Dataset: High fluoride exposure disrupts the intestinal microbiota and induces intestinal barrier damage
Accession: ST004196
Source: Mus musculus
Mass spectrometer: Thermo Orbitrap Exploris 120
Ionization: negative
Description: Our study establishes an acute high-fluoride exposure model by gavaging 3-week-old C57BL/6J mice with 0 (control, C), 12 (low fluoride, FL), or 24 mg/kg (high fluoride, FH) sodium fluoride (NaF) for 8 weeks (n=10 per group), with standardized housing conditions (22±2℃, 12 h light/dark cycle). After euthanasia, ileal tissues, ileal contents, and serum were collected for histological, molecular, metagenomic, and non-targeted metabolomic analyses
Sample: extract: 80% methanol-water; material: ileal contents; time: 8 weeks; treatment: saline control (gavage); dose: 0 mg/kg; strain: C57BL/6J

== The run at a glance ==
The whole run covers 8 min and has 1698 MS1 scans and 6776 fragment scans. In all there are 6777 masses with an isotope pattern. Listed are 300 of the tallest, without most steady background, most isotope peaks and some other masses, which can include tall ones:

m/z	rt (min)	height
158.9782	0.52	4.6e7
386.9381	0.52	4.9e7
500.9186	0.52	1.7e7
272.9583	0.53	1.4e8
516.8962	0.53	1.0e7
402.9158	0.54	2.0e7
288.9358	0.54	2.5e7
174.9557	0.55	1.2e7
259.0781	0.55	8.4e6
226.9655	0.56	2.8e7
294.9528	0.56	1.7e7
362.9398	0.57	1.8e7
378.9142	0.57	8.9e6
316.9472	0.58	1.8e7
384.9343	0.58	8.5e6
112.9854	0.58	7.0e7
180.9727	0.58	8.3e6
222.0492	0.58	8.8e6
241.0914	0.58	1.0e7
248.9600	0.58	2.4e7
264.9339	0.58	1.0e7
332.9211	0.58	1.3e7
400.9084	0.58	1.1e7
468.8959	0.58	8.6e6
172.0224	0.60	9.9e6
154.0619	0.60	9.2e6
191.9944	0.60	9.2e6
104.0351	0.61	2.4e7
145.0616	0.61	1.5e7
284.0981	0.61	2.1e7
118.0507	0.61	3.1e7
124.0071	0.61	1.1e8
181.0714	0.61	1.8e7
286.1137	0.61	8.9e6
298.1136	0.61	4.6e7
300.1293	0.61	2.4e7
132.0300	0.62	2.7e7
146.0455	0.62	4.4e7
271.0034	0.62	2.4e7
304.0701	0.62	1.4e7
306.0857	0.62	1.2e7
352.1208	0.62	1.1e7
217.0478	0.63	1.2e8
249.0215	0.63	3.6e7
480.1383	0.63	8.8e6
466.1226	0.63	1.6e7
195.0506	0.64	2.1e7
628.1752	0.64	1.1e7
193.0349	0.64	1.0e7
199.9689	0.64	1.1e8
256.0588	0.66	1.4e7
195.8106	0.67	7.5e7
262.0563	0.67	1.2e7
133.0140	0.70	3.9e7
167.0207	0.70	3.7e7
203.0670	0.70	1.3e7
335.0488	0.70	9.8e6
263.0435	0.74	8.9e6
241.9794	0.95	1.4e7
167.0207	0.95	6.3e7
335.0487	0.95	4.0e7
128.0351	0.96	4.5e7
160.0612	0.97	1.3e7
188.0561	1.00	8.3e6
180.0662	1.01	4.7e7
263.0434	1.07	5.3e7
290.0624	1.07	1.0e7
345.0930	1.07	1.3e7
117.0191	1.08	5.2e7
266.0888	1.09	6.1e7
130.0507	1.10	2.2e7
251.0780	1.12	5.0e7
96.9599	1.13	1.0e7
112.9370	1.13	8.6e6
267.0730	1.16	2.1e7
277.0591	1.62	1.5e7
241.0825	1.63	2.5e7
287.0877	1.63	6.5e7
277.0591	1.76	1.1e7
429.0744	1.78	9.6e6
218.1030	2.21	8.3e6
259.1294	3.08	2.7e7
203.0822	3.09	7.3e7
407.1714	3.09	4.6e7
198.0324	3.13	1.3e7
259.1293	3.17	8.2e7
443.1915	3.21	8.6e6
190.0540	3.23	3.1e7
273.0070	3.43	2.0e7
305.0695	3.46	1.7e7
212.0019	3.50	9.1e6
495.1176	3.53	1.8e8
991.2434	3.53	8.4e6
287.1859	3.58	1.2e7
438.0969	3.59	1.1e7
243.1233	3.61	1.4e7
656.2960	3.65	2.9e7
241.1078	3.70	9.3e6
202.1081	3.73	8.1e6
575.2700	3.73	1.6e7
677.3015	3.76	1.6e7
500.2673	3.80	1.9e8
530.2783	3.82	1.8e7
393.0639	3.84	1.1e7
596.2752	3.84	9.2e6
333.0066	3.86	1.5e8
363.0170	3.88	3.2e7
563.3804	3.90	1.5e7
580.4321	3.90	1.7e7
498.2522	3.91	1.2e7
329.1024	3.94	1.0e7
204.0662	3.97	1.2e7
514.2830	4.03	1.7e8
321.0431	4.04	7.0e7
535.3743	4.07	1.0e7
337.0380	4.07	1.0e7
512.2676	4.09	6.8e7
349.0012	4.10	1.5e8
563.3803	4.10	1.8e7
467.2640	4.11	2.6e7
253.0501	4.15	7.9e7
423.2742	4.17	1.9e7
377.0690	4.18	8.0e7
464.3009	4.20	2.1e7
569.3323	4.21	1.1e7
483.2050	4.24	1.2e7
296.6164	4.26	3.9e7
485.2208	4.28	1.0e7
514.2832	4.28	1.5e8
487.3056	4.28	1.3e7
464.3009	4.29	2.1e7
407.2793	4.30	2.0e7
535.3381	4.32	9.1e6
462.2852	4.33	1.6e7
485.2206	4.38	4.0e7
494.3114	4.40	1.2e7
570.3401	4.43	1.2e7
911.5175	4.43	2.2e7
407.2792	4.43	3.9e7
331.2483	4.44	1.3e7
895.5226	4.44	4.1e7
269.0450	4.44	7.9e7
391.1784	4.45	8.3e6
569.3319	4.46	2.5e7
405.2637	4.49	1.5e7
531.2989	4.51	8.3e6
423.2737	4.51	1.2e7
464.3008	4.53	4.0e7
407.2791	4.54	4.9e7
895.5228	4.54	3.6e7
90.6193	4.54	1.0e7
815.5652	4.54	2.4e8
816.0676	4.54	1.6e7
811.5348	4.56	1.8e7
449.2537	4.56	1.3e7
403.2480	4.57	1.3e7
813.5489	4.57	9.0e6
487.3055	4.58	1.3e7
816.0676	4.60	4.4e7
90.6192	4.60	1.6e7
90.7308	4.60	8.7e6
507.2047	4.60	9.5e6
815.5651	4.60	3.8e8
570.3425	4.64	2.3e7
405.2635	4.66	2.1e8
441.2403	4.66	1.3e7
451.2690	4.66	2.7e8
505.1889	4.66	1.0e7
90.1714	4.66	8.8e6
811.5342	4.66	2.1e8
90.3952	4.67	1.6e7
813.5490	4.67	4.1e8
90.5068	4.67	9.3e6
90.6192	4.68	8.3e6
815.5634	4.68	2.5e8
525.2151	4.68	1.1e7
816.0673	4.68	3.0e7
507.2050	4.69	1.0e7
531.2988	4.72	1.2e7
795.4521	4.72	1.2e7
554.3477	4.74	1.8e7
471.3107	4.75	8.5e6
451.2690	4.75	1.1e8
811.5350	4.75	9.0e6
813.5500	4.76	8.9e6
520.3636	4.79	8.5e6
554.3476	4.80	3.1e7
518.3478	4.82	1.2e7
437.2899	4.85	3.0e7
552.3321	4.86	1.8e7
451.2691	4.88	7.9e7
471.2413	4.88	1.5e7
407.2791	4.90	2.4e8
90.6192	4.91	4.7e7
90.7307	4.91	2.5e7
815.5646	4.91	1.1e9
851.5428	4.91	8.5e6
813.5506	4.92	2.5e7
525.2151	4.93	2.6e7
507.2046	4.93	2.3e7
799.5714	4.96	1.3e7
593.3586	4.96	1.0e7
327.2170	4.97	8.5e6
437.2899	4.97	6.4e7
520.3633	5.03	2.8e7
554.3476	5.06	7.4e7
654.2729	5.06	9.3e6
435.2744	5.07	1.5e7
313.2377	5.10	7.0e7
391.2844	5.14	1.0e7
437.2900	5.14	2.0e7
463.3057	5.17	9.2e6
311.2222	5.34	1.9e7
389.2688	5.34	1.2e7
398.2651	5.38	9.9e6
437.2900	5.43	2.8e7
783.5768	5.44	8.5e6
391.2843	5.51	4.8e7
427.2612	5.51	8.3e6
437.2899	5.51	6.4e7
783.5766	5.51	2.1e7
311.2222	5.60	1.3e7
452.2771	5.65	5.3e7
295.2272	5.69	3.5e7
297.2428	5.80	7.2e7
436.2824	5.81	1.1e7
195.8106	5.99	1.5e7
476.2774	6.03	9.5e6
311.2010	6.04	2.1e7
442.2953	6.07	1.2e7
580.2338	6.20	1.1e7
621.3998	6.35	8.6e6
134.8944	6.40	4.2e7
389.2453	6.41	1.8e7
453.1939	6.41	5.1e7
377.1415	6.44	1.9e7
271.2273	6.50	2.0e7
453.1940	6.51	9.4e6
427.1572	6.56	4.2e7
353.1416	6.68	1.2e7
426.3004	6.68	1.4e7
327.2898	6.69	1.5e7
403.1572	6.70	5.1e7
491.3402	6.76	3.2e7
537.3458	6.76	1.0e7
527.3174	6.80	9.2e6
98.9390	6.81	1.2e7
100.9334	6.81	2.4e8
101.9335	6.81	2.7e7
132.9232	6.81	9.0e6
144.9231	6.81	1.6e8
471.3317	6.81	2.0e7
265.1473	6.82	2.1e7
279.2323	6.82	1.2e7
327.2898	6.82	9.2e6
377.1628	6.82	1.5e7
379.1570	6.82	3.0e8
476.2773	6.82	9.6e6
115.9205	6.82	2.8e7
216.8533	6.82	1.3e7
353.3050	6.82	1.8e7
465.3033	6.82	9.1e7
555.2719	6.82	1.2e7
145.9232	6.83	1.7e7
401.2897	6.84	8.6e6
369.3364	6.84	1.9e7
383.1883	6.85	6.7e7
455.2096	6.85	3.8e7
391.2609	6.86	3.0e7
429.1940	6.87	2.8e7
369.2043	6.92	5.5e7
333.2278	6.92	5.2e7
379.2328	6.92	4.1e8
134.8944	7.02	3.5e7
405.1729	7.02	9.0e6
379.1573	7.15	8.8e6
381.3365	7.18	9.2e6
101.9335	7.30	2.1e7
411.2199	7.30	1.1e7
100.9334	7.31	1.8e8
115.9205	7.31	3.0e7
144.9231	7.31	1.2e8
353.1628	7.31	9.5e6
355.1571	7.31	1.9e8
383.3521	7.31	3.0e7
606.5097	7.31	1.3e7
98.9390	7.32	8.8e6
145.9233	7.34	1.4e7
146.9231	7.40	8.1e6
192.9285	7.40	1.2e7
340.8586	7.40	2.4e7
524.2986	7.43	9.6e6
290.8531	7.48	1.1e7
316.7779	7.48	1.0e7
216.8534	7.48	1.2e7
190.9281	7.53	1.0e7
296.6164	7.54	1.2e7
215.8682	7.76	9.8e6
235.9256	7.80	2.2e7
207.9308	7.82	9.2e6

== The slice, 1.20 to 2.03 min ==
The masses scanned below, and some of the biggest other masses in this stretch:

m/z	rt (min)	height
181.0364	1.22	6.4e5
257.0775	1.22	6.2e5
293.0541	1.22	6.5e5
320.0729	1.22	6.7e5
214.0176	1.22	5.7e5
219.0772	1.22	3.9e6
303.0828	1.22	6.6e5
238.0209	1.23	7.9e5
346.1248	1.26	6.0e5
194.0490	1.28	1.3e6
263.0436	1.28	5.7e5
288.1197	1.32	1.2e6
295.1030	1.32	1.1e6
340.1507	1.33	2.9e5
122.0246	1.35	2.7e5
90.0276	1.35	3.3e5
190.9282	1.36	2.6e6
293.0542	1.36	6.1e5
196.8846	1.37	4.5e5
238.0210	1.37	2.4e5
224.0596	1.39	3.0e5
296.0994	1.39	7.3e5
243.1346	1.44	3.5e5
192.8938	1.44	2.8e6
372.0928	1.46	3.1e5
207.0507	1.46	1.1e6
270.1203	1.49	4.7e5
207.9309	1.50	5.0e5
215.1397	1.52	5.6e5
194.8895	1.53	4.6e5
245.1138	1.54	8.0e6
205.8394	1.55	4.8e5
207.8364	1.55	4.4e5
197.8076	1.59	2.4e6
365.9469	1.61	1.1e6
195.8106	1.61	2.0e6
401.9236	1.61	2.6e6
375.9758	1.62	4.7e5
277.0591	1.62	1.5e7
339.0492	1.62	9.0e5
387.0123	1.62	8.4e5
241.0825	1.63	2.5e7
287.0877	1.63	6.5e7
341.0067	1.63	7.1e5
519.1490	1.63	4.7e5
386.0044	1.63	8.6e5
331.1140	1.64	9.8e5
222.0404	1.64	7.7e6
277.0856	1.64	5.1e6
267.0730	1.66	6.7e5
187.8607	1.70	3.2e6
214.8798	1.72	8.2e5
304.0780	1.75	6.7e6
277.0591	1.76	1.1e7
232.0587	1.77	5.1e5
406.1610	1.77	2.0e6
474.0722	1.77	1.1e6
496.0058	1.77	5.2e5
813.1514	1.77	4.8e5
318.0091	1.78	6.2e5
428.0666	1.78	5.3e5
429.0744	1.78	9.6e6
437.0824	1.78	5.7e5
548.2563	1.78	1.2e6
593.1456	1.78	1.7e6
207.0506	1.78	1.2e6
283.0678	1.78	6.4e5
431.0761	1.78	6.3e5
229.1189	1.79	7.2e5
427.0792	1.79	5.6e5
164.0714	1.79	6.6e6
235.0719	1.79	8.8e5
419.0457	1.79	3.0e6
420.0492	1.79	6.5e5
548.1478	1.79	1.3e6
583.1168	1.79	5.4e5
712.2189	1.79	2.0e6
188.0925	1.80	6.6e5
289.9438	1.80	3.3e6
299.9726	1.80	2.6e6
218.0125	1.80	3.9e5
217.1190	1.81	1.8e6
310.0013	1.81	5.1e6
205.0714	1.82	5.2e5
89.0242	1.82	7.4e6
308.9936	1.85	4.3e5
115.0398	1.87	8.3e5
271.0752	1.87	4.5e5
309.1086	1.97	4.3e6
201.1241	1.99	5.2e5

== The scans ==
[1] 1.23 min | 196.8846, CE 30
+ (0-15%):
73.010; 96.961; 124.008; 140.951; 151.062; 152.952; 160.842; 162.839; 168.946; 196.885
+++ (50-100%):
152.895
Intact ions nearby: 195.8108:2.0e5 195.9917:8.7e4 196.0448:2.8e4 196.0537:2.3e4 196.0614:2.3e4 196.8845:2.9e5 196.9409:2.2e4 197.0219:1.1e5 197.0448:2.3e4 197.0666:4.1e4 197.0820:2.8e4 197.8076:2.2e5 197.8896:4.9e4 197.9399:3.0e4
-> Reads as inorganic or metal-containing ion. (p = 0.80)

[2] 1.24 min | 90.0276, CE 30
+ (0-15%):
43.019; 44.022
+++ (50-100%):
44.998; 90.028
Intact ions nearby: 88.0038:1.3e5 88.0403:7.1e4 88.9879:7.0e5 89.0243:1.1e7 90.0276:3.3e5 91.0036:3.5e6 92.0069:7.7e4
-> The ion is C3H5O3-. What was isolated is the M+1 isotope of that ion. (p = 0.98)

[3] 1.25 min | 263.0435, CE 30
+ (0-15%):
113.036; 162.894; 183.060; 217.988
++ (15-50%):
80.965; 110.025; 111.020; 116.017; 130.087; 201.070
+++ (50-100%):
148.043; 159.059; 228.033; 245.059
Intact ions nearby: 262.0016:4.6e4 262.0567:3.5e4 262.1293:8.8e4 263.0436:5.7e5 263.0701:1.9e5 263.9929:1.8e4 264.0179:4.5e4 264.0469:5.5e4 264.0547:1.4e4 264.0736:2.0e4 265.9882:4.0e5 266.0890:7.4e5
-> The ion is C9H12ClN2O5-. A better scan would help confirm this. Some main peaks are unassigned, so the spectrum may be mixed.

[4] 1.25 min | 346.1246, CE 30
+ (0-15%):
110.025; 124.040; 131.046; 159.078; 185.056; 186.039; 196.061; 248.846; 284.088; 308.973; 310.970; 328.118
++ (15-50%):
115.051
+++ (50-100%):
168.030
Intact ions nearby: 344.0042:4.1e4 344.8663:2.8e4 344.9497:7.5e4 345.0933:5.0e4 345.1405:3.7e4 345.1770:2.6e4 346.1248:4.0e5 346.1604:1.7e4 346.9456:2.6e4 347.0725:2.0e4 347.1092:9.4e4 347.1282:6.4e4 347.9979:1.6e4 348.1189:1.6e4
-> Ion C13H20N3O8-, likely [M-H]- of C13H21N3O8; structure open. (p = 0.98).
Annotated peaks: 196.061 C9H10NO4- (C4H10N2O4 lost); 185.056 C7H9N2O4- (C6H11NO4 lost); 168.030 C7H6NO4- (C6H14N2O4 lost); 159.078 C6H11N2O3- (C7H9NO5 lost); 124.040 C6H6NO2-; 115.051 C4H7N2O2-
Structure candidates for C13H21N3O8 [M-H]-, most likely first: 0.20 CC(=O)NC(C(=O)NC(CC(=O)O)C(=O)NC(C)C(=O)O)C(C)O (in silico); 0.80 other

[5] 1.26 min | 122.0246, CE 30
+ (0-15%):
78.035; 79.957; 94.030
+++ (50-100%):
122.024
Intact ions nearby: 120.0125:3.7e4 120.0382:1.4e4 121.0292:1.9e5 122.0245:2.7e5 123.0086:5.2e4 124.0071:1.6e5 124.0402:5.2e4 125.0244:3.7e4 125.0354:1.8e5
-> Ion C6H4NO2-, likely [M-H]- of C6H5NO2; structure open. (p = 0.98).
Annotated peaks: 122.024 C6H4NO2- precursor; 94.030 C5H4NO- (CO lost); 78.035 C5H4N- (CO2 lost)

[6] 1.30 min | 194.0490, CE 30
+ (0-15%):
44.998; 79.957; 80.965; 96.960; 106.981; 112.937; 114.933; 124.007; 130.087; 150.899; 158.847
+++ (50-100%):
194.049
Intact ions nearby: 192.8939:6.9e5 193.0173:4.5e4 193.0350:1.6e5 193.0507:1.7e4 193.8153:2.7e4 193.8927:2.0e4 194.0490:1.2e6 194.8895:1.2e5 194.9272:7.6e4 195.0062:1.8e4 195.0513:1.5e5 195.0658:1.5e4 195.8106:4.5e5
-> [M-H]- of C6H13NO4S; a weak lead is MES, O=S(=O)(O)CCN1CCOCC1 or something close to it. (p = 0.53).
Annotated peaks: 194.049 C6H12NO4S- precursor; 130.087 C6H12NO2- (O2S lost); 124.007 C2H6NO3S- (C4H6O lost); 106.981 C2H3O3S- (C4H9NO lost); 96.960 HO4S- (C6H11N lost); 80.965 HO3S- (C6H11NO lost); 44.998 CHO2- (C5H11NO2S lost)
Structure candidates for C6H13NO4S [M-H]-, most likely first: 0.47 MES, O=S(=O)(O)CCN1CCOCC1; 0.53 other

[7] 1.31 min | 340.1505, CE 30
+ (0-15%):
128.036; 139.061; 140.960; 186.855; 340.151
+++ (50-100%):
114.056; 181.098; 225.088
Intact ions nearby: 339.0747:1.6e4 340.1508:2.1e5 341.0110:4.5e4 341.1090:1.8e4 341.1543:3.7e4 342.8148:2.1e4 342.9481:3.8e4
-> The ion is C15H22N3O6-. (p = 1.00).
Annotated peaks: 340.151 C15H22N3O6- precursor; 225.088 C10H13N2O4- (C5H9NO2 lost); 181.098 C9H13N2O2- (C6H9NO4 lost); 139.061 C4H11O5-; 114.056 C5H8NO2-

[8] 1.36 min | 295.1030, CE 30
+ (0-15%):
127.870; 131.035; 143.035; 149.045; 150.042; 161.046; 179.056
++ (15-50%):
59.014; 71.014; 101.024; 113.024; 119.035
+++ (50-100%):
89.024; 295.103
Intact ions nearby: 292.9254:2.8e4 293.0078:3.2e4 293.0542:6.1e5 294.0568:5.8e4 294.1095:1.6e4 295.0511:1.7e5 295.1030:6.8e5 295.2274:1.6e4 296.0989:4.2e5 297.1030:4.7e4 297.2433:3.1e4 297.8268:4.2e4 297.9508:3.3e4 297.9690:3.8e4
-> Ion C11H19O9-, likely [M-H]- of C11H20O9; structure open. (p = 0.96).
Annotated peaks: 295.103 C11H19O9- precursor; 179.056 C6H11O6- (C5H8O3 lost); 161.046 C6H9O5- (C5H10O4 lost); 149.045 C5H9O5- (C6H10O4 lost); 131.035 C5H7O4- (C6H12O5 lost); 119.035 C4H7O4- (C7H12O5 lost); 113.024 C5H5O3- (C6H14O6 lost); 101.024 C4H5O3- (C7H14O6 lost); 89.024 C3H5O3-; 71.014 C3H3O2-; 59.014 C2H3O2-

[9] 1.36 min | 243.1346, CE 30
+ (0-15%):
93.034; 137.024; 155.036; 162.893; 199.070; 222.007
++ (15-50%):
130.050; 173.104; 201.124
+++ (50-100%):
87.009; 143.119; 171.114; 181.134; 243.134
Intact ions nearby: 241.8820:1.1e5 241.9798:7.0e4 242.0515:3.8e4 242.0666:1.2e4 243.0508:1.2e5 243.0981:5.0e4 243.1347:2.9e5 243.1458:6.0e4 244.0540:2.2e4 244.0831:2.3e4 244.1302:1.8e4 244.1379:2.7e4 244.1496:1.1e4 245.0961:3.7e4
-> Ion C11H19N2O4-, likely [M-H]- of C11H20N2O4; structure open. (p = 0.95). Class: Carboxylic acids and derivatives.
Annotated peaks: 243.134 C11H19N2O4- precursor; 201.124 C9H17N2O3- (C2H2O lost); 181.134 C10H17N2O- (CH2O3 lost); 171.114 C8H15N2O2- (C3H4O2 lost); 143.119 C7H15N2O- (C4H4O3 lost); 130.050 C5H8NO3- (C6H11NO lost); 93.034 C6H5O- (C5H14N2O3 lost); 87.009 C3H3O3- (C8H16N2O lost)
Structure candidates for C11H20N2O4 [M-H]-, most likely first: 0.30 CC(C)CC(N)C(=O)N1CC(O)CC1C(=O)O; 0.24 isoleucyl-hydroxyproline, CCC(C)C(N)C(=O)N1CC(O)CC1C(=O)O; 0.46 other

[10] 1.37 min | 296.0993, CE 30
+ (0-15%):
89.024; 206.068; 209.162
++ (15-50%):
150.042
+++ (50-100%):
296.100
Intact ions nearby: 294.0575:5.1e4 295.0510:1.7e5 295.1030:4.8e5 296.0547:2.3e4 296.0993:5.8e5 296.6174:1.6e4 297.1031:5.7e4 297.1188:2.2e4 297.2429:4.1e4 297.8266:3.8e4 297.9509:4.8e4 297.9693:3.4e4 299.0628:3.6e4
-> Ion C11H14N5O5-, likely [M-H]- of C11H15N5O5; structure open. (p = 0.92).
Annotated peaks: 296.100 C11H14N5O5- precursor; 206.068 C8H8N5O2- (C3H6O3 lost); 150.042 C5H4N5O- (C6H10O4 lost); 89.024 C3H5O3-

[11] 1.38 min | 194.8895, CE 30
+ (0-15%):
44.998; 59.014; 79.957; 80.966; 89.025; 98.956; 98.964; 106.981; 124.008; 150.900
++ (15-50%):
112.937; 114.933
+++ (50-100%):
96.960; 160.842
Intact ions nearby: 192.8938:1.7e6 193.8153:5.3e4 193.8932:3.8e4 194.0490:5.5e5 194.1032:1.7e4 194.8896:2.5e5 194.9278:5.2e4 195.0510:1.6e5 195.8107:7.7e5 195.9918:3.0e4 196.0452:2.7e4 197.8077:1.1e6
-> Reads as inorganic or metal-containing ion. (p = 0.80) The spectrum may be mixed.

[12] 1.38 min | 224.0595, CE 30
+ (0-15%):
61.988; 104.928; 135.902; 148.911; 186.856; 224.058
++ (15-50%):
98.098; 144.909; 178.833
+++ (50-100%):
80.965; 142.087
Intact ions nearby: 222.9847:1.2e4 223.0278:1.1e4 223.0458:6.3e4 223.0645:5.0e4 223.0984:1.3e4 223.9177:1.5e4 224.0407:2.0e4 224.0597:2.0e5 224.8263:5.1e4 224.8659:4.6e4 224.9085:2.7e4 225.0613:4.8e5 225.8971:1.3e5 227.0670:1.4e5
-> Unassigned.

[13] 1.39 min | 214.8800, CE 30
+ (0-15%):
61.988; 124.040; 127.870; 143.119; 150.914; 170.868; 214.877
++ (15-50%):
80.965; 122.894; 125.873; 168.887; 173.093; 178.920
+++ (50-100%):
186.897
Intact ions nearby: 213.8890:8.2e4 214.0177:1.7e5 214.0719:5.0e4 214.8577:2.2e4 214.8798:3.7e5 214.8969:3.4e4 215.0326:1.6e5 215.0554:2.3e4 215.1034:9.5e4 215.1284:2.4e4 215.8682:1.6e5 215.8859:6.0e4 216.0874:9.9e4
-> Reads as inorganic or metal-containing ion. (p = 0.80) The spectrum may be mixed.

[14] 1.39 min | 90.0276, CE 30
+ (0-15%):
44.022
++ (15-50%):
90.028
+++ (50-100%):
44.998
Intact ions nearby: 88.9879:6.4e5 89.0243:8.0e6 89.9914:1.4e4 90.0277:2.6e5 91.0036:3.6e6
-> The ion is C3H5O3-. What was isolated is the M+1 isotope of that ion. (p = 0.98)

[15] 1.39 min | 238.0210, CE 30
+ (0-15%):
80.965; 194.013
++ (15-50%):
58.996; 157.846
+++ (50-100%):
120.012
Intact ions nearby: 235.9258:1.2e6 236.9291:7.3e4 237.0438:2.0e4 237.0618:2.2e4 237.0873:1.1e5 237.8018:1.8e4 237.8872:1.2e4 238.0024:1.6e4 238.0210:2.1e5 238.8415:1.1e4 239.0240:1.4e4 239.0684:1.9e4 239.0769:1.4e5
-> Tentative composition C7H12NO4S2-. (p = 0.83).
Annotated peaks: 120.012 C3H6NO2S- (C4H6O2S lost); 80.965 HO3S- (C7H11NOS lost); 58.996 C2H3S- (C5H9NO4S lost)

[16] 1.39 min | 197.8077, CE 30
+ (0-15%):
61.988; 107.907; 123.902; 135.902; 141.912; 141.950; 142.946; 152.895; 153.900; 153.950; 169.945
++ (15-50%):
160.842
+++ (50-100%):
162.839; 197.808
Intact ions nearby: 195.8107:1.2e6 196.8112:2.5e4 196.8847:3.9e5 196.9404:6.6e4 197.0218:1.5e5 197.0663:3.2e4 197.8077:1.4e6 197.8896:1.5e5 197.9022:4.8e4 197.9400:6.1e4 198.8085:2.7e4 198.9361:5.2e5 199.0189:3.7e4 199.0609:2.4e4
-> Reads as inorganic or metal-containing ion. A better scan would help confirm this. (p = 0.78)

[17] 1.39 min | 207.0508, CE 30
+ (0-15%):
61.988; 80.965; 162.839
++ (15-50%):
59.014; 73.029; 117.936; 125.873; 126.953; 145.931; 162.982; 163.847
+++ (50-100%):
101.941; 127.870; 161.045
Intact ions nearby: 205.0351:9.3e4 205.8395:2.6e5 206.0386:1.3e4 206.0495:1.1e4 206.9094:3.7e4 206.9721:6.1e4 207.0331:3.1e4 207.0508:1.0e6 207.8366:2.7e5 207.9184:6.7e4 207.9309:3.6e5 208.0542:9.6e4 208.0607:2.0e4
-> The ion is C7H11O7-. Some main peaks are unassigned, so the spectrum may be mixed.

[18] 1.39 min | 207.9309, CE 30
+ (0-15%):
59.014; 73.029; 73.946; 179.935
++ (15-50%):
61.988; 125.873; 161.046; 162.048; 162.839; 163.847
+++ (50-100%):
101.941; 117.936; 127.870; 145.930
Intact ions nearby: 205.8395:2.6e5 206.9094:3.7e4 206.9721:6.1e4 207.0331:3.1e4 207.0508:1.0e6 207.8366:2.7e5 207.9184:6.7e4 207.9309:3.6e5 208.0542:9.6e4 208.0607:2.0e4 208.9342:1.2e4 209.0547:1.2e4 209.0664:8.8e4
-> Reads as inorganic or metal-containing ion. (p = 0.80) The spectrum may be mixed.

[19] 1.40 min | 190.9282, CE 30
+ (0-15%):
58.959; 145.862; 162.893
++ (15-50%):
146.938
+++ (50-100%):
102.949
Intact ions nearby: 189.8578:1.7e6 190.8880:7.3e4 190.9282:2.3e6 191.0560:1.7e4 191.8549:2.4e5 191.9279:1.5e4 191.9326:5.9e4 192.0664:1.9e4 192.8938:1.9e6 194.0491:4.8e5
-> Reads as inorganic or metal-containing ion. (p = 0.80)

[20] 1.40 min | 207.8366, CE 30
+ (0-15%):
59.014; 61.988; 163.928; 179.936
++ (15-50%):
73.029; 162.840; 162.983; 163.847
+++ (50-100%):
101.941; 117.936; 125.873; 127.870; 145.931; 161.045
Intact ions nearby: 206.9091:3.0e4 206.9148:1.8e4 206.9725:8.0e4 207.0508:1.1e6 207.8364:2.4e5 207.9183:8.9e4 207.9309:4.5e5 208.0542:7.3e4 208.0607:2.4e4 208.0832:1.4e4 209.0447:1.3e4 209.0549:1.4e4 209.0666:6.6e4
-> Reads as inorganic or metal-containing ion. (p = 0.80) The spectrum may be mixed.

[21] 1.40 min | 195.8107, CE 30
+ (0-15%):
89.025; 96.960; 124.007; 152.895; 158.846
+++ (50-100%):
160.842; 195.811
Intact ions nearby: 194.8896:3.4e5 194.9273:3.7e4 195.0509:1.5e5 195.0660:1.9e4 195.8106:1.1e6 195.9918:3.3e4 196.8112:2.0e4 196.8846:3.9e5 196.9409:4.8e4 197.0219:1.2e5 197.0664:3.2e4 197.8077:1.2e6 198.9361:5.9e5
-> Reads as inorganic or metal-containing ion. A better scan would help confirm this. (p = 0.78)

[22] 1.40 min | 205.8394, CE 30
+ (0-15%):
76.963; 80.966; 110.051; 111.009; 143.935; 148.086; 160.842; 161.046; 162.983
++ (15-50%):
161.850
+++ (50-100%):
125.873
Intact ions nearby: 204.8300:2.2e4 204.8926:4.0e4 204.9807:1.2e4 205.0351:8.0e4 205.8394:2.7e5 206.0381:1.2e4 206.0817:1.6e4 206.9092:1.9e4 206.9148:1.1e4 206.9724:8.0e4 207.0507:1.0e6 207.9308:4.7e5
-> Reads as inorganic or metal-containing ion. (p = 0.80)

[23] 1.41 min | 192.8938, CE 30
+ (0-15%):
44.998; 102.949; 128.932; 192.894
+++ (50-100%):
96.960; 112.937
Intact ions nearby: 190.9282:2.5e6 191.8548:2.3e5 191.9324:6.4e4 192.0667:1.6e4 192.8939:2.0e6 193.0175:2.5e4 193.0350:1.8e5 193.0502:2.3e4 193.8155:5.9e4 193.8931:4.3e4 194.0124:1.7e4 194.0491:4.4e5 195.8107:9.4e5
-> Reads as inorganic or metal-containing ion. (p = 0.80)

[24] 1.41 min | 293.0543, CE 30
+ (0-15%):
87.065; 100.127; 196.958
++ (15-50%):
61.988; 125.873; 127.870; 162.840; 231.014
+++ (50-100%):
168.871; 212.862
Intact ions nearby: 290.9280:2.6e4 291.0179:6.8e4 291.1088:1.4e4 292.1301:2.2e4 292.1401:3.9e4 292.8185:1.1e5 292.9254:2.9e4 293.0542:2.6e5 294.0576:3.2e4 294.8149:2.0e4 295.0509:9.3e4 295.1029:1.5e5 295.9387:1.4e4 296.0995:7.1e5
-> Reads as inorganic or metal-containing ion. (p = 0.80)

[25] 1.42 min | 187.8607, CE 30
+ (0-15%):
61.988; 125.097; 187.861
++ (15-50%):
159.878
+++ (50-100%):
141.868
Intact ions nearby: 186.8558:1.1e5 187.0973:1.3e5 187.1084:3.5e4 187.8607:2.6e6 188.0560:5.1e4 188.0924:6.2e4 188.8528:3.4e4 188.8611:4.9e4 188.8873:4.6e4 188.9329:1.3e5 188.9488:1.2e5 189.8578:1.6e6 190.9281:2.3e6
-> Reads as inorganic or metal-containing ion. (p = 0.80)

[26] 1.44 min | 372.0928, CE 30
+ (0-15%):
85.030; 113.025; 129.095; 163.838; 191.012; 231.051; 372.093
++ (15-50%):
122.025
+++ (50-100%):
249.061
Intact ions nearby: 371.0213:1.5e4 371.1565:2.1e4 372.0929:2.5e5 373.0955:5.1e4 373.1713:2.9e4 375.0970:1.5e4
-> The ion is C15H18NO10-. (p = 1.00). Class: Organooxygen compounds.
Annotated peaks: 372.093 C15H18NO10- precursor; 249.061 C9H13O8- (C6H5NO2 lost); 231.051 C9H11O7- (C6H7NO3 lost); 122.025 C6H4NO2-; 113.025 C5H5O3-; 85.030 C4H5O2-

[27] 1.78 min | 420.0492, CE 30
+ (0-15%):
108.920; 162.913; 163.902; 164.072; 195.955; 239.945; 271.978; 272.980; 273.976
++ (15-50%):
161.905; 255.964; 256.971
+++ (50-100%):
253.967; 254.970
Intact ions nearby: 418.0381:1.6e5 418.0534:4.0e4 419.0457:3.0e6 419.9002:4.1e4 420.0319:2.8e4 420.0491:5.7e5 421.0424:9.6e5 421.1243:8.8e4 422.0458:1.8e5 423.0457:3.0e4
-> Reads as inorganic or metal-containing ion. (p = 0.80)

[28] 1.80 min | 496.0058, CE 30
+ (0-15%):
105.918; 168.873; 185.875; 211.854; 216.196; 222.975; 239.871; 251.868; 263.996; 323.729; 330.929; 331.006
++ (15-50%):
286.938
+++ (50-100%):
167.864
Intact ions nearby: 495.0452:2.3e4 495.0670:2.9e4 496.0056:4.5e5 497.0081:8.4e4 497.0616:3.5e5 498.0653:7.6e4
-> Reads as inorganic or metal-containing ion. (p = 0.80)

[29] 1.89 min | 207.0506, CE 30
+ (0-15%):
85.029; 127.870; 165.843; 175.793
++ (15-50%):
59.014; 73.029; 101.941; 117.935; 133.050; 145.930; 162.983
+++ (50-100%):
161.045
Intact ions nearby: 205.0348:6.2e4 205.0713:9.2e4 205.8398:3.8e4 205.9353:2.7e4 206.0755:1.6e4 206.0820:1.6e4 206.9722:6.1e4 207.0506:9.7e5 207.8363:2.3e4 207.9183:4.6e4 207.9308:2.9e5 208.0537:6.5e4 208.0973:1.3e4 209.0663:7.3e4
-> The ion is C7H11O7-. (p = 1.00).
Annotated peaks: 161.045 C6H9O5- (CH2O2 lost); 133.050 C5H9O4- (C2H2O3 lost); 85.029 C4H5O2- (C3H6O5 lost); 73.029 C3H5O2- (C4H6O5 lost); 59.014 C2H3O2- (C5H8O5 lost)

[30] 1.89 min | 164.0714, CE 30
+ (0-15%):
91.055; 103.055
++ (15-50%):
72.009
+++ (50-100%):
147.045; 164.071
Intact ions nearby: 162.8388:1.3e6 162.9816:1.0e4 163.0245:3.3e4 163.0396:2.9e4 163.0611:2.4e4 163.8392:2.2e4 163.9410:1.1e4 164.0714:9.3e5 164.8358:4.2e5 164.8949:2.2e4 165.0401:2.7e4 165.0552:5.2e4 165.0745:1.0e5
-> The ion is C9H10NO2-. (p = 1.00). Class: Carboxylic acids and derivatives.
Annotated peaks: 164.071 C9H10NO2- precursor; 147.045 C9H7O2- (NH3 lost); 103.055 C8H7- (CH3NO2 lost); 72.009 C2H2NO2- (C7H8 lost)

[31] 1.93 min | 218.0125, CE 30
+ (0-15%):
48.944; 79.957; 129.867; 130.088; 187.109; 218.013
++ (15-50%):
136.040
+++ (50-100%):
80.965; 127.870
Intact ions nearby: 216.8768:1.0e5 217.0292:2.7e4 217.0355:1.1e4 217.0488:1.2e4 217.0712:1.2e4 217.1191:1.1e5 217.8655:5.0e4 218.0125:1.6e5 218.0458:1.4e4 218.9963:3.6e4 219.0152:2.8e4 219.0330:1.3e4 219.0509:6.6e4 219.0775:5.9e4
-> The ion is C7H8NO5S-. (p = 0.99).
Annotated peaks: 218.013 C7H8NO5S- precursor; 136.040 C7H6NO2- (H2O3S lost); 80.965 HO3S- (C7H7NO2 lost)

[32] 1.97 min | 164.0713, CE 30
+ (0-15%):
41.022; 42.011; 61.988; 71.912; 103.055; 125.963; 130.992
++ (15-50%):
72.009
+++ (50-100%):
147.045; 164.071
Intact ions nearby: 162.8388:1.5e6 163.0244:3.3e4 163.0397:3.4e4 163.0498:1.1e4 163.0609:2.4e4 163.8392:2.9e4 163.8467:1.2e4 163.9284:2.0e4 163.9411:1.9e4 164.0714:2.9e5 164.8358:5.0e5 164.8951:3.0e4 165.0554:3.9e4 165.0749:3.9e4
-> C9H11NO2, seen as [M-H]-; assigned to Phenylalanine, NC(Cc1ccccc1)C(=O)O. (p = 0.96). Class: Carboxylic acids and derivatives.
Annotated peaks: 164.071 C9H10NO2- precursor; 147.045 C9H7O2- (NH3 lost); 103.055 C8H7- (CH3NO2 lost); 72.009 C2H2NO2- (C7H8 lost)
Structure candidates for C9H11NO2 [M-H]-, most likely first: 0.96 Phenylalanine, NC(Cc1ccccc1)C(=O)O; 0.04 other

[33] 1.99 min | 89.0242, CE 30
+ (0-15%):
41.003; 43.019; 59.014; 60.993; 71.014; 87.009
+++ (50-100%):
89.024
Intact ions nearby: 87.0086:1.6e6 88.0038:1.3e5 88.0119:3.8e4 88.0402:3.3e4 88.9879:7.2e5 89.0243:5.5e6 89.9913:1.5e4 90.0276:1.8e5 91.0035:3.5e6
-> The ion is C3H5O3-. (p = 1.00).
Annotated peaks: 89.024 C3H5O3- precursor; 71.014 C3H3O2- (H2O lost); 60.993 CHO3- (C2H4 lost); 59.014 C2H3O2- (CH2O lost); 43.019 C2H3O- (CH2O2 lost); 41.003 C2HO- (CH4O2 lost)

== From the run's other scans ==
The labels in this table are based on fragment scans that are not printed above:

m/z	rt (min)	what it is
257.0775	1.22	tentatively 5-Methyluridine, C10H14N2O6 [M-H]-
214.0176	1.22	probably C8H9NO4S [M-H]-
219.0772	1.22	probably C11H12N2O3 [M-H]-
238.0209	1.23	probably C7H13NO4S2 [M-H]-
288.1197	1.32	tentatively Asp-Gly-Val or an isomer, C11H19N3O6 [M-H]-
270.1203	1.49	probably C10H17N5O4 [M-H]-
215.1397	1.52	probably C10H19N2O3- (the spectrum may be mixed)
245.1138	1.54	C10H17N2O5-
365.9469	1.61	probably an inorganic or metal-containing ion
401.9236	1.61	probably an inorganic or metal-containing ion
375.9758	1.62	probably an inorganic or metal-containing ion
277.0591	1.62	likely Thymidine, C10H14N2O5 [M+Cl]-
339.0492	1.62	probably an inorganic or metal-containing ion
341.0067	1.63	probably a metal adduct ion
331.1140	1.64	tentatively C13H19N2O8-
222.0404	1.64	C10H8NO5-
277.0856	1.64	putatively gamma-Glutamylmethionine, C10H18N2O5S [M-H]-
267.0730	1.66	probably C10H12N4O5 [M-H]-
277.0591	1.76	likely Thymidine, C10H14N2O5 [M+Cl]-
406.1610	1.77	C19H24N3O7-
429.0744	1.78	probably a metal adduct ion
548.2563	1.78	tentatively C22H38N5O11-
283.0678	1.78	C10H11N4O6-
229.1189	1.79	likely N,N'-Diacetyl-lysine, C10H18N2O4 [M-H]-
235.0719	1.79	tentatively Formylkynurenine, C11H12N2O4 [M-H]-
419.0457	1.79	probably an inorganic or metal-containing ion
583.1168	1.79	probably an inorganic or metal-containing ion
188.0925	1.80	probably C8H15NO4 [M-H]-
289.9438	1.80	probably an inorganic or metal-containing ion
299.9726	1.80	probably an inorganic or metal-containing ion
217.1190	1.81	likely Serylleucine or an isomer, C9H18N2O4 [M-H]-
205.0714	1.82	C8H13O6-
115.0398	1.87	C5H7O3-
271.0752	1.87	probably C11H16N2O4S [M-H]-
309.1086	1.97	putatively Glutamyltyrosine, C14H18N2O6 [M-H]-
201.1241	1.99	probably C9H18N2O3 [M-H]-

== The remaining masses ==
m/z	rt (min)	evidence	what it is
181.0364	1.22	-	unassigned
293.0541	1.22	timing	probably [M+Cl]- of the molecule that gives 257.0775 (tentatively 5-Methyluridine)
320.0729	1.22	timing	probably [M+NO3]- of the molecule that gives 257.0775 (tentatively 5-Methyluridine)
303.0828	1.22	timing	probably [M+HCOO]- of the molecule that gives 257.0775 (tentatively 5-Methyluridine)
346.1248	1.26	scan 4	probably C13H21N3O8 [M-H]-
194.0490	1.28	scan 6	tentatively MES or an isomer, C6H13NO4S [M-H]-, usually a lab contaminant
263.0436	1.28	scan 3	probably C9H12ClN2O5- (the spectrum may be mixed)
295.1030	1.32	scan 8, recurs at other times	probably C11H20O9 [M-H]- (perhaps background, or a peak's tail)
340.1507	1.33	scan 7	C15H22N3O6-
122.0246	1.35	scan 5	probably C6H5NO2 [M-H]-
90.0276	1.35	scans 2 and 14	perhaps an isotope peak of C3H5O3-
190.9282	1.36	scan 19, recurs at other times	probably an inorganic or metal-containing ion (perhaps background, or a peak's tail)
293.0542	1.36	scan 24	probably an inorganic or metal-containing ion
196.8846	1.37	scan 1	probably an inorganic or metal-containing ion
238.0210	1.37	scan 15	tentatively C7H12NO4S2-
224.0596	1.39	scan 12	unassigned
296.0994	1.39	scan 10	probably C11H15N5O5 [M-H]-
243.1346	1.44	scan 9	probably C11H20N2O4 [M-H]-
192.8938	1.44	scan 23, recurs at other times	probably an inorganic or metal-containing ion (perhaps background, or a peak's tail)
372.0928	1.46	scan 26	C15H18NO10-
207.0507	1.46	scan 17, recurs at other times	probably C7H11O7- (the spectrum may be mixed) (perhaps background, or a peak's tail)
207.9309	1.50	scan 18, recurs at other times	probably an inorganic or metal-containing ion (perhaps background, or a peak's tail)
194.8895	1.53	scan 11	probably an inorganic or metal-containing ion
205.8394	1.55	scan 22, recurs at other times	probably an inorganic or metal-containing ion (perhaps background, or a peak's tail)
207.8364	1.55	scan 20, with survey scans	probably an isotope peak of 205.8394
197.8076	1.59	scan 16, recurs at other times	probably an inorganic or metal-containing ion (perhaps background, or a peak's tail)
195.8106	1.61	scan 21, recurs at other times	probably an inorganic or metal-containing ion (perhaps background, or a peak's tail)
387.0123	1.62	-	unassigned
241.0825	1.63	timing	probably [M-H]- of the molecule that gives 277.0591 (likely Thymidine)
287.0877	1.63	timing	probably [M+HCOO]- of the molecule that gives 277.0591 (likely Thymidine)
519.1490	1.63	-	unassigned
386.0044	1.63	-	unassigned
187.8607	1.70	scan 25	probably an inorganic or metal-containing ion
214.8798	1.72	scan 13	probably an inorganic or metal-containing ion
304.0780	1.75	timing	probably [M+NO3]- of the molecule that gives 277.0591 (likely Thymidine)
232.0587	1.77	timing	probably [M-H+HCOONa]- of the molecule that gives 164.0714 (Phenylalanine)
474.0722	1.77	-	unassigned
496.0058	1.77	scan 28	probably an inorganic or metal-containing ion
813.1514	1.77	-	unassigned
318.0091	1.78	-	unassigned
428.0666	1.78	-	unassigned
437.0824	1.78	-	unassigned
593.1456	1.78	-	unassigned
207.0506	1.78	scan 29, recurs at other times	C7H11O7- (perhaps background, or a peak's tail)
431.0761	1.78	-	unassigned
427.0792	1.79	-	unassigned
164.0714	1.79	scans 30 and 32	Phenylalanine, C9H11NO2 [M-H]-
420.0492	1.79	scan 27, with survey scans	probably an isotope peak of 419.0457
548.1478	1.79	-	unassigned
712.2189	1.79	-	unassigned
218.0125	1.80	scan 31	C7H8NO5S-
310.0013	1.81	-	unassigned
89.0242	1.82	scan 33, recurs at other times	C3H5O3- (perhaps background, or a peak's tail)
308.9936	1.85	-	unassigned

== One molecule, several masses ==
- At 1.22 min, 4 masses probably come from one molecule, tentatively 5-Methyluridine (C10H14N2O6): 257.0775 [M-H]-, 303.0828 [M+HCOO]-, 293.0541 [M+Cl]- and 320.0729 [M+NO3]-.
- At 1.62 min, 3 masses probably come from one molecule, likely Thymidine (C10H14N2O5): 277.0591 [M+Cl]-, 241.0825 [M-H]- and 287.0877 [M+HCOO]-.
- At 1.76 min, 2 masses probably come from one molecule, likely Thymidine (C10H14N2O5): 277.0591 [M+Cl]- and 304.0780 [M+NO3]-.
- At 1.79 min, 2 masses probably come from one molecule, Phenylalanine (C9H11NO2): 164.0714 [M-H]- and 232.0587 [M-H+HCOONa]-.